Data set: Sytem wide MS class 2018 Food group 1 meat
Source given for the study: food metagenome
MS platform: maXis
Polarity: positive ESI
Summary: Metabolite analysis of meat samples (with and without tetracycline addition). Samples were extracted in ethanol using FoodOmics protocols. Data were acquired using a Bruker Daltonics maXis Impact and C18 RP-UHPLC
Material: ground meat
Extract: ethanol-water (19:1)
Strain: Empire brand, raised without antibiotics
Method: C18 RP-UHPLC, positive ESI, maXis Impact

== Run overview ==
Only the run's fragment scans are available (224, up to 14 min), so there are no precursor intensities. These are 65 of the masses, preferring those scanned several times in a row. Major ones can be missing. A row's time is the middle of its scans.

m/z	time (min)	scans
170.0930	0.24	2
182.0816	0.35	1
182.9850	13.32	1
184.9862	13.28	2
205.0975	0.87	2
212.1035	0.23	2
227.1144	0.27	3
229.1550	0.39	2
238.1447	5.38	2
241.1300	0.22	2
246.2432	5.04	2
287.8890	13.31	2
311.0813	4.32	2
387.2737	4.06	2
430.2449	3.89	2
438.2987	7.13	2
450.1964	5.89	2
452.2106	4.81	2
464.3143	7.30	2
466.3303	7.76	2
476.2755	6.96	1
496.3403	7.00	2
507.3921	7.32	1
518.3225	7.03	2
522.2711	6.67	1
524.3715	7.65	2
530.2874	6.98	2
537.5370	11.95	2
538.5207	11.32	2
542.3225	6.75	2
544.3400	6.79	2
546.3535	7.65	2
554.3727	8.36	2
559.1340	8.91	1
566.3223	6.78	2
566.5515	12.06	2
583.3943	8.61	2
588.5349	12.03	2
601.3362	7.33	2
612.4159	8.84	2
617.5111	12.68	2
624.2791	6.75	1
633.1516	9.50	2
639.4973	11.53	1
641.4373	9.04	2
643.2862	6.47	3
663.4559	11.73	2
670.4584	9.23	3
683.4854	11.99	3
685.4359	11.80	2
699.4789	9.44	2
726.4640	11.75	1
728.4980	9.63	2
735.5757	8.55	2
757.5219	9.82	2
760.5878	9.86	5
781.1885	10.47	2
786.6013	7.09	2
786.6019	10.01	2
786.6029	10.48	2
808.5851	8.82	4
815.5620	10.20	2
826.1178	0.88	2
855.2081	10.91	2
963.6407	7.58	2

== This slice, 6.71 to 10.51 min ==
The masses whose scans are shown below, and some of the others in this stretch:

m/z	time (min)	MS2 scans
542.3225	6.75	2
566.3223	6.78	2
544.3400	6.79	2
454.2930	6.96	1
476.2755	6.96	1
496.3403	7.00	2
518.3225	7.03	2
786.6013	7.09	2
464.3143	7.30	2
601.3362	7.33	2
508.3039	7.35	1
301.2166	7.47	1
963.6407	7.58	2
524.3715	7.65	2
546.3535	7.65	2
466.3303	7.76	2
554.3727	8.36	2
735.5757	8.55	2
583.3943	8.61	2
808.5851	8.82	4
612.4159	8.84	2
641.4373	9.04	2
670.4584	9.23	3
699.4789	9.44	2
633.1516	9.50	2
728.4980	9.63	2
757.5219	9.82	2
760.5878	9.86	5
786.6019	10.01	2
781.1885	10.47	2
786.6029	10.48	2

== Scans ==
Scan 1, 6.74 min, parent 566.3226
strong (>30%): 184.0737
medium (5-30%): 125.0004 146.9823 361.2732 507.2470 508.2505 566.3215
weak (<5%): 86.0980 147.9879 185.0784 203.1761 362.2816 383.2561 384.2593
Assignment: The ion is C28H50NNaO7P+. Confidence 1.00. Class: Glycerophospholipids.
Peaks:
566.3215 C28H50NNaO7P+ precursor
146.9823 C2H5NaO4P+

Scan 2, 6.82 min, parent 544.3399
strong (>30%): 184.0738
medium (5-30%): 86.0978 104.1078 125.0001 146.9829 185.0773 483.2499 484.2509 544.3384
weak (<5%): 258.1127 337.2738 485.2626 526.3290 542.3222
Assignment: Probably LPC 20:4, C28H50NO7P, as [M+H]+. Confidence 0.73.
Peaks:
544.3384 C28H51NO7P+ precursor
337.2738 C21H37O3+
184.0738 C5H15NO4P+
125.0001 C2H6O4P+
104.1078 C5H14NO+

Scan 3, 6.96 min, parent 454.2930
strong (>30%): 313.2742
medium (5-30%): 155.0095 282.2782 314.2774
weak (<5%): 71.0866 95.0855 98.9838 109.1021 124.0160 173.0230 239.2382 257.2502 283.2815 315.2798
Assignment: Level 3: LPE 16:0 | C21H44NO7P | [M+H]+. Branching and the place of the chain on the backbone are not determined.
Peaks:
313.2742 C19H37O3+

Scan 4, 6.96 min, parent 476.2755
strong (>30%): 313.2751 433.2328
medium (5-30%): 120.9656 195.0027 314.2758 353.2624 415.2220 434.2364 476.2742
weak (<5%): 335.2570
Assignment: Comes out with scan 3, and together they fit one molecule, C21H44NO7P, as [M+H]+ there and [M+Na]+ here. C21H44NO7P, seen as [M+Na]+: LPE 16:0. (lysophosphatidylethanolamine).
Peaks:
476.2742 C21H44NNaO7P+ precursor
433.2328 C19H39NaO7P+ (C2H5N lost)
415.2220 C19H37NaO6P+ (C2H7NO lost)
335.2570 C19H36NaO3+
313.2751 C19H37O3+
195.0027 C3H9NaO6P+

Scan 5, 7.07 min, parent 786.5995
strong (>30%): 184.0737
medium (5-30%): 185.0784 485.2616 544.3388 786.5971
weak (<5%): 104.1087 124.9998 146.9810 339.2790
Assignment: The ion is C44H85NO8P+. Confidence 1.00. Class: Glycerophospholipids.
Peaks:
786.5971 C44H85NO8P+ precursor
184.0737 C5H15NO4P+

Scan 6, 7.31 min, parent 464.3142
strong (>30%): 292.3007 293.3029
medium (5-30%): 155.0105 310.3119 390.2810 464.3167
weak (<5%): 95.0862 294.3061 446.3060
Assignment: C23H47NO6P+; most likely C23H46NO6P as [M+H]+. No structure assigned. Confidence 0.99. Class: Glycerophospholipids.
Ranked candidates for C23H46NO6P [M+H]+:
CCCCCC=CCC=CCCCCCCCCNCCOP(=O)(O)OCC(O)CO (in silico) (14%)
none of these (86%)
Peaks:
464.3167 C23H47NO6P+ precursor
446.3060 C23H45NO5P+ (H2O lost)
310.3119 C20H40NO+
292.3007 C20H38N+
155.0105 C3H8O5P+
95.0862 C7H11+

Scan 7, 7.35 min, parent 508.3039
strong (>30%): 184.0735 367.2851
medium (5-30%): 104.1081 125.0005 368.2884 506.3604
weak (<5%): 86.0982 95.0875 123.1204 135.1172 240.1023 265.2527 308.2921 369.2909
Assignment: The ion is C24H47NO8P+. Confidence 1.00. Class: Glycerophospholipids.
Peaks:
367.2851 C22H39O4+
184.0735 C5H15NO4P+
135.1172 C10H15+
125.0005 C2H6O4P+
104.1081 C5H14NO+

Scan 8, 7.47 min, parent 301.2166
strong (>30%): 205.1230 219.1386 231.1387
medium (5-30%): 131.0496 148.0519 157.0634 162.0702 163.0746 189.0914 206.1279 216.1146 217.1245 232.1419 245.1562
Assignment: The ion is C20H29O2+. Confidence 1.00.
Ranked candidates for C20H28O2 [M+H]+:
C=C(C)c1cc2c(c(OC)c1O)C1(C)CCCC(C)(C)C1C2 (9%)
COc1c(C(C)C)cc2c(c1O)C1=C(CC2)C(C)(C)CCC1 (in silico) (3%)
none of these (88%)
Peaks:
231.1387 C15H19O2+ (C5H10 lost)
219.1386 C14H19O2+ (C6H10 lost)
205.1230 C13H17O2+ (C7H12 lost)
189.0914 C12H13O2+
148.0519 C9H8O2+•
131.0496 C9H7O+

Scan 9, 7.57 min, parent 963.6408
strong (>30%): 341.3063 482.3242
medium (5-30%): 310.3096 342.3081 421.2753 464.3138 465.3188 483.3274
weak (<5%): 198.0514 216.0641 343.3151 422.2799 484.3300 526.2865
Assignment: The ion is C46H97N2O14P2+. Confidence 0.95. Class: Glycerophospholipids.
Peaks:
482.3242 C23H49NO7P+
464.3138 C23H47NO6P+
341.3063 C21H41O3+
216.0641 C5H15NO6P+

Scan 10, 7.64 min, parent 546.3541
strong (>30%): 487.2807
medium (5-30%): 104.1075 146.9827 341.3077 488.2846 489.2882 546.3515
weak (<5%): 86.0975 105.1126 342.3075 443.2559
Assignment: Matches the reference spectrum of LPC 18:0: C26H54NO7P, ion [M+Na]+. The spectrum gives chain length, not branching or attachment site. (lysophosphatidylcholine).
Peaks:
546.3515 C26H54NNaO7P+ precursor
487.2807 C23H45NaO7P+ (C3H9N lost)
146.9827 C2H5NaO4P+
104.1075 C5H14NO+
86.0975 C5H12N+

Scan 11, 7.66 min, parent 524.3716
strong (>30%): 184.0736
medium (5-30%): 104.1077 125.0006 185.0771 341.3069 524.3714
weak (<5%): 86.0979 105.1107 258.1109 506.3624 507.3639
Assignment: Comes out with scan 10, and together they fit one molecule, C26H54NO7P, as [M+Na]+ there and [M+H]+ here. Level 3: LPC 18:0 | C26H54NO7P | [M+H]+. The spectrum gives chain length, not branching or attachment site.
Peaks:
524.3714 C26H55NO7P+ precursor
506.3624 C26H53NO6P+ (H2O lost)
341.3069 C21H41O3+
184.0736 C5H15NO4P+
125.0006 C2H6O4P+
104.1077 C5H14NO+

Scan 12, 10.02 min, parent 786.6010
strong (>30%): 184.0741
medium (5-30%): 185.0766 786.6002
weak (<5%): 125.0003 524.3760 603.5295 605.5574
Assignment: Level 3: PC 36:2 | C44H84NO8P | [M+H]+. Sum composition; the individual chains are not resolved.
Peaks:
786.6002 C44H85NO8P+ precursor
184.0741 C5H15NO4P+

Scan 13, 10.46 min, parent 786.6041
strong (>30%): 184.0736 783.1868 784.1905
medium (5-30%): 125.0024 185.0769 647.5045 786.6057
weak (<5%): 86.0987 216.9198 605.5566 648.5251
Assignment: [M+H]+ of PC 36:2, C44H84NO8P (rule-based lipid annotation).
Peaks:
786.6057 C44H85NO8P+ precursor
647.5045 C36H72O7P+
184.0736 C5H15NO4P+

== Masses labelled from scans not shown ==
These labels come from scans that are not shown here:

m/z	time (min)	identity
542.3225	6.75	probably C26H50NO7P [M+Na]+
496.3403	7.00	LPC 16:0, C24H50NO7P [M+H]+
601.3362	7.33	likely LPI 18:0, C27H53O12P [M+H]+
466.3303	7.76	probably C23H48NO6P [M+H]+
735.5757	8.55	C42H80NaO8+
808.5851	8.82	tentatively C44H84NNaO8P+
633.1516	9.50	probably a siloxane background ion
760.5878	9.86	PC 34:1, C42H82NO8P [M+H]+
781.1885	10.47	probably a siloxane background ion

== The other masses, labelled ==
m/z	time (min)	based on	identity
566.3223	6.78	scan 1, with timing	probably [M+Na]+ of the molecule that gives 544.3400 (likely LPC 20:4)
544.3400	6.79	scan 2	likely LPC 20:4, C28H50NO7P [M+H]+
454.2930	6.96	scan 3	LPE 16:0, C21H44NO7P [M+H]+
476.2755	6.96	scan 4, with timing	probably [M+Na]+ of the molecule that gives 454.2930 (LPE 16:0)
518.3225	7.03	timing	probably [M+Na]+ of the molecule that gives 496.3403 (LPC 16:0)
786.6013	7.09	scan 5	C44H85NO8P+
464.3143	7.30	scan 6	probably C23H46NO6P [M+H]+
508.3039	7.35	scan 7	C24H47NO8P+
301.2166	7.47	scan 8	C20H29O2+
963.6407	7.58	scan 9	C46H97N2O14P2+
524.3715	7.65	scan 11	LPC 18:0, C26H54NO7P [M+H]+
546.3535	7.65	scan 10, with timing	probably [M+Na]+ of the molecule that gives 524.3715 (LPC 18:0)
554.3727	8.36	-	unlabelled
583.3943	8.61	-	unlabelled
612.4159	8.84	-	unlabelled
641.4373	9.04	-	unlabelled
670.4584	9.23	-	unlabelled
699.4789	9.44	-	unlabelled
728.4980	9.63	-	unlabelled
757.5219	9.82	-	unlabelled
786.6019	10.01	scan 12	PC 36:2, C44H84NO8P [M+H]+
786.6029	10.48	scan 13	PC 36:2, C44H84NO8P [M+H]+

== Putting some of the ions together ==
- At 6.79 min, 2 masses probably come from one molecule, likely LPC 20:4 (C28H50NO7P): 544.3400 [M+H]+ and 566.3223 [M+Na]+.
- At 6.96 min, 2 masses probably come from one molecule, LPE 16:0 (C21H44NO7P): 454.2930 [M+H]+ and 476.2755 [M+Na]+.
- At 7.00 min, 2 masses probably come from one molecule, LPC 16:0 (C24H50NO7P): 496.3403 [M+H]+ and 518.3225 [M+Na]+.
- At 7.65 min, 2 masses probably come from one molecule, LPC 18:0 (C26H54NO7P): 524.3715 [M+H]+ and 546.3535 [M+Na]+.